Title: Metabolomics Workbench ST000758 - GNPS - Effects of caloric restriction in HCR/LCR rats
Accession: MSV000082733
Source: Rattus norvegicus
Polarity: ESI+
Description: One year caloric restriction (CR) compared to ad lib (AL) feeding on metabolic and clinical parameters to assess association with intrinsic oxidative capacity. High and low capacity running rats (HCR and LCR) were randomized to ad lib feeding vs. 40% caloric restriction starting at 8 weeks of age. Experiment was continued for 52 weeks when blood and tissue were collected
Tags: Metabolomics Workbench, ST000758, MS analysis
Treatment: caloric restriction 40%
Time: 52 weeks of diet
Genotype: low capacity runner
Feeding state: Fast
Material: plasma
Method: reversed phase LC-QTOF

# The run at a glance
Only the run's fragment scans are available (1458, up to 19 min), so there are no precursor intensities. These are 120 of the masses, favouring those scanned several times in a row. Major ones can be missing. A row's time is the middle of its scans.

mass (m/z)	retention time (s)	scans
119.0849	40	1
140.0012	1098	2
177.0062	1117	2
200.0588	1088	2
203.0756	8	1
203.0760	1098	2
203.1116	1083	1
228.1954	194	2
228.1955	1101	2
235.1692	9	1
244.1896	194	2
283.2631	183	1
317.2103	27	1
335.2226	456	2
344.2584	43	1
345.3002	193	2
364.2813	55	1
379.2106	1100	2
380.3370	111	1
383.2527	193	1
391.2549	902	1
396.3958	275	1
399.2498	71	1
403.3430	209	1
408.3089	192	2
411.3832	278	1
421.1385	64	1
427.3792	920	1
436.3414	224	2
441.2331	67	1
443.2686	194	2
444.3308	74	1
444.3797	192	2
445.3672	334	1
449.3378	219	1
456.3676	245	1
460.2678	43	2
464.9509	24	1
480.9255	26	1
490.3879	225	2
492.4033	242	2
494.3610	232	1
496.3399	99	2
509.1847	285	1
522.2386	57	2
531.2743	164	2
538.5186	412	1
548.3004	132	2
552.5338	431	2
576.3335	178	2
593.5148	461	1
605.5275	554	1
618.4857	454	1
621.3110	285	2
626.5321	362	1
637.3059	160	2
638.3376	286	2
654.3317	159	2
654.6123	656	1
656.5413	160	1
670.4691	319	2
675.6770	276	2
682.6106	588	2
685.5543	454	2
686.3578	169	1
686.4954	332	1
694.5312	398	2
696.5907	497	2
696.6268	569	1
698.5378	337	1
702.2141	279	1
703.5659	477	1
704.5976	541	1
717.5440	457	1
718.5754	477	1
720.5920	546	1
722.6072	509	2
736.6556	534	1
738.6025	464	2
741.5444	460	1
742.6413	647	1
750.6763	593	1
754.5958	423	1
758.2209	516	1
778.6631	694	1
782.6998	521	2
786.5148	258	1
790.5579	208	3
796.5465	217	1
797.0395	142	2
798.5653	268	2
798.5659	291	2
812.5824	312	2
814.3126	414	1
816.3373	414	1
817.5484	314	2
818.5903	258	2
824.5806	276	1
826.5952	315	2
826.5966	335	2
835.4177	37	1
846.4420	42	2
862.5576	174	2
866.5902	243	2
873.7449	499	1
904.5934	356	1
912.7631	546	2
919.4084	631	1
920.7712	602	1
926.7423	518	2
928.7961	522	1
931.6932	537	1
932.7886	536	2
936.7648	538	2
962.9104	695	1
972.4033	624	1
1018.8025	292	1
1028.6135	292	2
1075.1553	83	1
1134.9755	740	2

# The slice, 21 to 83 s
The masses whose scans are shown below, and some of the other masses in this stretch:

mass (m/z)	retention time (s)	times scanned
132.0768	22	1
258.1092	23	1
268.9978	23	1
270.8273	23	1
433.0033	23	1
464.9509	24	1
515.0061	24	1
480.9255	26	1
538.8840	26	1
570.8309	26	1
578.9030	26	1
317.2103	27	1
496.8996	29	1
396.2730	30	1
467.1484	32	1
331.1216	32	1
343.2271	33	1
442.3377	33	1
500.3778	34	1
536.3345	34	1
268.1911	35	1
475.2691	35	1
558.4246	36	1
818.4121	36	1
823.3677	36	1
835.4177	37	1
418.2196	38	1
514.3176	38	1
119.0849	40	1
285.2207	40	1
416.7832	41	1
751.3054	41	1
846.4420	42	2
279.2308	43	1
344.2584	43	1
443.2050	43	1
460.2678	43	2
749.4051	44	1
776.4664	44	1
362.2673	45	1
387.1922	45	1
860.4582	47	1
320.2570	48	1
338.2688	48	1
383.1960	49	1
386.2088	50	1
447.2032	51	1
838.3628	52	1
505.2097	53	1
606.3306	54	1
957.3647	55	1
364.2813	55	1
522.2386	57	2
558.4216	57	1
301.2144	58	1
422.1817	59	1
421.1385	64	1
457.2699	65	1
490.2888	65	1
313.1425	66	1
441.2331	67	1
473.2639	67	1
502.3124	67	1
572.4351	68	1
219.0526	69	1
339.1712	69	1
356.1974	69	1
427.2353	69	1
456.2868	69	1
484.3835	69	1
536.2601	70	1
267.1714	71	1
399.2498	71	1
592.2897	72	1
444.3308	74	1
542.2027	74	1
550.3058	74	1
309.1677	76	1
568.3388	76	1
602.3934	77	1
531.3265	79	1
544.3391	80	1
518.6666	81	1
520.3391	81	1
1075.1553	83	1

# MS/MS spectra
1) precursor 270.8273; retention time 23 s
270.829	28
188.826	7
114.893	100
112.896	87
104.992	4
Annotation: Likely inorganic or metal-containing ion.

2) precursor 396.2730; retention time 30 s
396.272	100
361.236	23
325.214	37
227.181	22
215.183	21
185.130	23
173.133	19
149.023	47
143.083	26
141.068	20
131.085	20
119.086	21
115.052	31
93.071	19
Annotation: Neutral losses: H2O + NH3 to 361.236. By mass alone: 173.133 C13H17+, 131.085 C10H11+, 119.086 C9H11+, 93.071 C7H9+. Formula: undetermined. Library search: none.

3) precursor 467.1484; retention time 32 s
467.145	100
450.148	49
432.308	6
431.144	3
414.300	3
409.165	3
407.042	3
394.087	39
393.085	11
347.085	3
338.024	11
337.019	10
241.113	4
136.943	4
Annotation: Ranked ion formulas (unconfirmed): C27H20FN4O3+, score 0.18. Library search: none.

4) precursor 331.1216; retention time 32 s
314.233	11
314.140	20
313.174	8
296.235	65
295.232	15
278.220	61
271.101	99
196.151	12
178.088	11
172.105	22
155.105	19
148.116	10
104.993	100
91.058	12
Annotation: Neutral losses: C2H4O2 to 271.101. Formula: undetermined. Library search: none.

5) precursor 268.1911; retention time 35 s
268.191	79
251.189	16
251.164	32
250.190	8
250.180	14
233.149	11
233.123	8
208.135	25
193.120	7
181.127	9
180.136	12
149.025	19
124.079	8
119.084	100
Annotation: C15H26NO3+; most likely C15H25NO3 as [M+H]+. No structure assigned.

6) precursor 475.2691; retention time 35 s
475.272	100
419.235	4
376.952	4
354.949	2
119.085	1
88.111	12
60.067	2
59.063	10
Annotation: By mass alone: 119.085 C9H11+, 88.111 C5H14N+. Formula: undetermined. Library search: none.

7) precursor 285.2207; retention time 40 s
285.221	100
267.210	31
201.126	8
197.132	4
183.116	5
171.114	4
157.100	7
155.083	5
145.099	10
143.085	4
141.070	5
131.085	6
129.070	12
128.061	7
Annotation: Composition C20H29O+; not identified further.
Peak formulas, by exact mass:
- 128.061: C10H8+•
- 129.070: C10H9+
- 141.070: C11H9+
- 143.085: C11H11+
- 157.100: C12H13+
- 197.132: C15H17+ (C5H12O lost)
- 267.210: C20H27+ (H2O lost)
- 285.221: precursor

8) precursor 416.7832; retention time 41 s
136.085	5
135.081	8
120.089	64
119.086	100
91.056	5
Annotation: By mass alone: 135.081 C9H11O+, 119.086 C9H11+. Formula: undetermined. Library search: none.

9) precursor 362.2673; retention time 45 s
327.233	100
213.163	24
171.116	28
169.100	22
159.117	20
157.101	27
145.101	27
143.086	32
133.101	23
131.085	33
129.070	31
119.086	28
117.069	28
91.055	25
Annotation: Best ion formula, uncertain: C22H36NO3+.
Peak formulas, by exact mass:
- 91.055: C7H7+
- 117.069: C9H9+
- 119.086: C9H11+
- 129.070: C10H9+
- 131.085: C10H11+
- 133.101: C10H13+
- 143.086: C11H11+
- 145.101: C11H13+
- 157.101: C12H13+
- 159.117: C12H15+
- 169.100: C13H13+
- 171.116: C13H15+
- 213.163: C16H21+
- 327.233: C22H31O2+ (H2O + NH3 lost)

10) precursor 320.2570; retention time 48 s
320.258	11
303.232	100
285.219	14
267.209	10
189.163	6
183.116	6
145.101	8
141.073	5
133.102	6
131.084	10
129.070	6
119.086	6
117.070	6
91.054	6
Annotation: Composition C20H34NO2+; not identified further.
Peak formulas, by exact mass:
- 91.054: C7H7+
- 117.070: C9H9+
- 119.086: C9H11+
- 129.070: C10H9+
- 133.102: C10H13+
- 145.101: C11H13+
- 189.163: C14H21+
- 303.232: C20H31O2+ (NH3 lost)
- 320.258: precursor

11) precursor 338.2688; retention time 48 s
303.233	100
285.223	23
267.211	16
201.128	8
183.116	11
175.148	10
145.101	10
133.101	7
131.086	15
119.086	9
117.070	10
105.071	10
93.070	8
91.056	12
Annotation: Composition C20H36NO3+; not identified further.
Peak formulas, by exact mass:
- 93.070: C7H9+
- 105.071: C8H9+
- 117.070: C9H9+
- 119.086: C9H11+
- 131.086: C10H11+
- 133.101: C10H13+
- 145.101: C11H13+
- 175.148: C13H19+
- 183.116: C14H15+
- 267.211: C20H27+
- 285.223: C20H29O+ (2 H2O + NH3 lost)
- 303.233: C20H31O2+ (H2O + NH3 lost)

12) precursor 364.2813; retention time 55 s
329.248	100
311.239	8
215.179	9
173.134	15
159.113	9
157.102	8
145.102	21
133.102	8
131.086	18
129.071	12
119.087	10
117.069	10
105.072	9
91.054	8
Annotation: By mass alone: 173.134 C13H17+, 157.102 C12H13+, 133.102 C10H13+, 131.086 C10H11+, 117.069 C9H9+, 91.054 C7H7+. Formula: undetermined. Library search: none.

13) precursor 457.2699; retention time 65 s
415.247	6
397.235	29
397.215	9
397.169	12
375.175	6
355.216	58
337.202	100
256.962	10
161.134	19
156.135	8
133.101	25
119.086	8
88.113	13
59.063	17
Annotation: By mass alone: 133.101 C10H13+, 119.086 C9H11+. Formula: undetermined. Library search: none.

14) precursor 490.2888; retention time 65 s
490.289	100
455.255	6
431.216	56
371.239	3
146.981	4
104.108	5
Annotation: A weak lead: LPC 14:0, C22H46NO7P, [M+Na]+.
Peak formulas, by exact mass:
- 104.108: C5H14NO+
- 431.216: C19H37NaO7P+ (C3H9N lost)
- 490.289: precursor

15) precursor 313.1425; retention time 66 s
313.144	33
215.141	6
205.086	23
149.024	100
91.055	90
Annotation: [M+H]+ of C19H20O4; probably Benzyl butyl phthalate, CCCCOC(=O)c1ccccc1C(=O)OCc1ccccc1 or a near isomer. Class: Benzene and substituted derivatives.
Peak formulas, by exact mass:
- 91.055: C7H7+
- 149.024: C8H5O3+
- 205.086: C12H13O3+
- 313.144: precursor

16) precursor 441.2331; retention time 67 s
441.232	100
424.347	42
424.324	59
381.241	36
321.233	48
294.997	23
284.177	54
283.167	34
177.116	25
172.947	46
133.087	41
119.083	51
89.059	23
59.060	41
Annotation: By mass alone: 133.087 C6H13O3+, 89.059 C4H9O2+, 59.060 C2H7N2+. Often a marker: 133.087 (polyethylene glycol unit), 89.059 (polyethylene glycol unit); isomers are possible. Formula: undetermined. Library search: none.

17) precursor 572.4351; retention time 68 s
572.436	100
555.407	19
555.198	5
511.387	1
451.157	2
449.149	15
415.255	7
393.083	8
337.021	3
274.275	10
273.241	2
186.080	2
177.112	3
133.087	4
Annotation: Composition C28H62NO10+; not identified further. This scan alone may not settle the call.

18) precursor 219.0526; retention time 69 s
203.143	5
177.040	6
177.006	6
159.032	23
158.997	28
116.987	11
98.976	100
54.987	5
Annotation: Likely metal adduct ion.

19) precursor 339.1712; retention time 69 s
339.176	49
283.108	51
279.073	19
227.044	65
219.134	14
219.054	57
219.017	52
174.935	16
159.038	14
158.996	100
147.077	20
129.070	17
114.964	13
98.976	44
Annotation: Neutral losses: C4H8 to 283.108. By mass alone: 129.070 C10H9+. Formula: undetermined. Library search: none.

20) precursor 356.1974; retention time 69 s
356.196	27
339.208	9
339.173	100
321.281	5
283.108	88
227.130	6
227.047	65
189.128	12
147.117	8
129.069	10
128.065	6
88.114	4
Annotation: Neutral losses: NH3 to 339.173. By mass alone: 147.117 C11H15+, 129.069 C10H9+. Ranked ion formulas (unconfirmed): C18H31NO4P+, score 0.14. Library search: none.

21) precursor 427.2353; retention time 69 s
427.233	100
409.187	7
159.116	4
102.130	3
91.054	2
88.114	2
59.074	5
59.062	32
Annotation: By mass alone: 159.116 C12H15+, 91.054 C7H7+. Formula: undetermined. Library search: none.

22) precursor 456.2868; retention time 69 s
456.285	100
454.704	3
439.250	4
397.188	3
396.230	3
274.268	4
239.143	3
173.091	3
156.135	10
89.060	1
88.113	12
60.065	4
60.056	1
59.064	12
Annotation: By mass alone: 89.060 C4H9O2+, 88.113 C5H14N+. Formula: undetermined. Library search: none.

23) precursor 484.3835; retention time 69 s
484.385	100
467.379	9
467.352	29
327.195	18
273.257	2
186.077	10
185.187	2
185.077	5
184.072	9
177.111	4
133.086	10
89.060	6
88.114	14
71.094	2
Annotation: By mass alone: 133.086 C6H13O3+, 89.060 C4H9O2+. Often a marker: 133.086 (polyethylene glycol unit), 89.060 (polyethylene glycol unit); isomers are possible. Formula: undetermined. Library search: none.

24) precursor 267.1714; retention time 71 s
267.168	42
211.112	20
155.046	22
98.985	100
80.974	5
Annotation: Ranked ion formulas (unconfirmed): C12H28O4P+, score 0.27. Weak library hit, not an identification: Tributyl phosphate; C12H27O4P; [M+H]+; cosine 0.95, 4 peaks.

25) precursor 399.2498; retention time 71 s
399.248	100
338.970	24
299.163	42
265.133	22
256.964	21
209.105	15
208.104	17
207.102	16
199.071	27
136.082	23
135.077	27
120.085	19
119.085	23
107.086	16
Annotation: By mass alone: 119.085 C9H11+, 107.086 C8H11+. Formula: undetermined. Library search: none.

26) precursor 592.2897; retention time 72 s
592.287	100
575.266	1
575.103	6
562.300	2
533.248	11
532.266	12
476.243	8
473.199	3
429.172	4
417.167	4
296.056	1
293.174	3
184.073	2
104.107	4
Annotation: Neutral losses: NH3 to 575.266. By mass alone: 104.107 C5H14NO+. Often a marker: 104.107 (choline); isomers are possible. Formula: undetermined. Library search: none.

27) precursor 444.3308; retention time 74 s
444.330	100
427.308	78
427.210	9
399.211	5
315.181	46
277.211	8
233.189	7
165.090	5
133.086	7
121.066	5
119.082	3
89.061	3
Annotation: [M+NH4]+ of C24H42O6, probably CC(C)(C)CC(C)(C)c1ccc(OCCOCCOCCOCCOCCO)cc1. Class: Benzene and substituted derivatives.
Chance of each structure for C24H42O6 [M+NH4]+:
- CC(C)(C)CC(C)(C)c1ccc(OCCOCCOCCOCCOCCO)cc1, p=0.73
- CCCCCC(C)(C)c1ccc(OCCOCCOCCOCCOCCO)cc1, p=0.05
- other, p=0.22
Peak formulas, by exact mass:
- 165.090: C10H13O2+
- 233.189: C16H25O+ from *CCOc1ccc(C(C)(C)CC(C)(C)C)cc1
- 315.181: C16H27O6+ from *c1ccc(OCCOCCOCCOCCOCCO)cc1
- 427.308: C24H43O6+ (NH3 lost)
- 444.330: precursor

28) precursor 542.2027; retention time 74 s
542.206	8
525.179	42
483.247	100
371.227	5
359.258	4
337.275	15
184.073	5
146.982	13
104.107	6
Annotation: Neutral losses: NH3 to 525.179. By mass alone: 104.107 C5H14NO+. Formula: undetermined. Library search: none.

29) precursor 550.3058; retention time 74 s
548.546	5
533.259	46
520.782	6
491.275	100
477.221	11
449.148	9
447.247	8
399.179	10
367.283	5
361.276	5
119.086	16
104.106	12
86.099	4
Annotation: By mass alone: 119.086 C9H11+, 104.106 C5H14NO+. Formula: undetermined. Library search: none.

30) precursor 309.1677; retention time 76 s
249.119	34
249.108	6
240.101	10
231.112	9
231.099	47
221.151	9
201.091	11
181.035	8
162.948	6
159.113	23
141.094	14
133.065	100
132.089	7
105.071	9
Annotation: Best ion formula, uncertain: C17H25O5+. This scan alone may not settle the call. Much of the strong signal is not assigned to this ion.

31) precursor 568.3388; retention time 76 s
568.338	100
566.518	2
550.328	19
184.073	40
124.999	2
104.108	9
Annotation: Lipid: LPC 22:6 (C30H50NO7P, [M+H]+).
Peak formulas, by exact mass:
- 104.108: C5H14NO+
- 124.999: C2H6O4P+
- 184.073: C5H15NO4P+
- 550.328: C30H49NO6P+ (H2O lost)
- 568.338: precursor

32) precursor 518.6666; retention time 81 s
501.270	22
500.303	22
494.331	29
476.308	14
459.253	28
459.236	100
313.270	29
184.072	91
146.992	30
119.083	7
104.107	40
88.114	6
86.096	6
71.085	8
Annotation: By mass alone: 104.107 C5H14NO+, 86.096 C5H12N+, 71.085 C5H11+. Often a marker: 104.107 (choline); isomers are possible. Formula: undetermined. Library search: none.

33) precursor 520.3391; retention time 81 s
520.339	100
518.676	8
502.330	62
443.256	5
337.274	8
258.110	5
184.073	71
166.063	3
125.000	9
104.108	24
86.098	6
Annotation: Level 3: LPC 18:2 | C26H50NO7P | [M+H]+.
Peak formulas, by exact mass:
- 104.108: C5H14NO+
- 125.000: C2H6O4P+
- 166.063: C5H13NO3P+
- 184.073: C5H15NO4P+
- 258.110: C8H21NO6P+
- 337.274: C21H37O3+
- 443.256: C23H40O6P+
- 502.330: C26H49NO6P+ (H2O lost)
- 520.339: precursor

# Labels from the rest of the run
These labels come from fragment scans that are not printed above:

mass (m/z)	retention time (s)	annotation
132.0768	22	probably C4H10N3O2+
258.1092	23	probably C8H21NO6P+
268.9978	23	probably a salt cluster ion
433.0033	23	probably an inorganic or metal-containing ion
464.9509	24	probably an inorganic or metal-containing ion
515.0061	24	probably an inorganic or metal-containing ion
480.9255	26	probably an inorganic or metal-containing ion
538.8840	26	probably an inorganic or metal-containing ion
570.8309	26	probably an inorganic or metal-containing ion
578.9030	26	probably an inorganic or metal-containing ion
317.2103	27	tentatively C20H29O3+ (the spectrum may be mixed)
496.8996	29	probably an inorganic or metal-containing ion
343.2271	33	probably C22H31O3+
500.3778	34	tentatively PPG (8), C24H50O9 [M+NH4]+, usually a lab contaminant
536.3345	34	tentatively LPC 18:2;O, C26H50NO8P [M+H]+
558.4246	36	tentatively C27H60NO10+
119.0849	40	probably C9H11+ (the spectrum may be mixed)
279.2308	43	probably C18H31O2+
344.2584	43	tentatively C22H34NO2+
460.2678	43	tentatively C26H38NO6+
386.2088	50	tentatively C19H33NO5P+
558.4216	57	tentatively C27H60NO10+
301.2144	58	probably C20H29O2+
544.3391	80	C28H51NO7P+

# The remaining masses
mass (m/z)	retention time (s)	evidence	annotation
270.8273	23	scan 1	probably an inorganic or metal-containing ion
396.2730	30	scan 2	unknown
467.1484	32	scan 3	unknown
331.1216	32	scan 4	unknown
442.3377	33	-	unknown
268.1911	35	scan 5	probably C15H25NO3 [M+H]+
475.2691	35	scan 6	unknown
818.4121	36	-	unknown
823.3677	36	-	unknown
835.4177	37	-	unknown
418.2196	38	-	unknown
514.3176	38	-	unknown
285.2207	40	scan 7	C20H29O+
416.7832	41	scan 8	unknown
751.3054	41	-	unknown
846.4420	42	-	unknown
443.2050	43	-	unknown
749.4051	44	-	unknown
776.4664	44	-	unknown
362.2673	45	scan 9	tentatively C22H36NO3+
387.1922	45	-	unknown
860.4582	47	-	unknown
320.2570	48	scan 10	C20H34NO2+
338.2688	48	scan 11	C20H36NO3+
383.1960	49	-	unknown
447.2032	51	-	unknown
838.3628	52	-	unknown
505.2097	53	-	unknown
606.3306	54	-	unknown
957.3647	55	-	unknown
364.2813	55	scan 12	unknown
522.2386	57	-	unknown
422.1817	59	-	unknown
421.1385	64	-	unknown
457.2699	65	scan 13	unknown
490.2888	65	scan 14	tentatively LPC 14:0, C22H46NO7P [M+Na]+
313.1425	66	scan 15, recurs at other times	likely Benzyl butyl phthalate or an isomer, C19H20O4 [M+H]+, usually a lab contaminant (perhaps background, or a peak's tail)
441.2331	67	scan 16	unknown
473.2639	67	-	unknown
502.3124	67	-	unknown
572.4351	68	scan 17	probably C28H62NO10+
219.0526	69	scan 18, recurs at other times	probably a metal adduct ion (perhaps background, or a peak's tail)
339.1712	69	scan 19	unknown
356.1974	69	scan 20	unknown
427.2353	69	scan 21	unknown
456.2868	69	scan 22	unknown
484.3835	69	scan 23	unknown
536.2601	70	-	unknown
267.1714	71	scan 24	unknown
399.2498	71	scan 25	unknown
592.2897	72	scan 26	unknown
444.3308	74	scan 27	likely CC(C)(C)CC(C)(C)c1ccc(OCCOCCOCCOCCOCCO)cc1, C24H42O6 [M+NH4]+, usually a lab contaminant
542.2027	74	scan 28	unknown
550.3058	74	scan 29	unknown
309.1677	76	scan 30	tentatively C17H25O5+ (the spectrum may be mixed)
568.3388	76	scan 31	LPC 22:6, C30H50NO7P [M+H]+
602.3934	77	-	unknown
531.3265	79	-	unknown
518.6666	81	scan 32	unknown
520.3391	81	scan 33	LPC 18:2, C26H50NO7P [M+H]+
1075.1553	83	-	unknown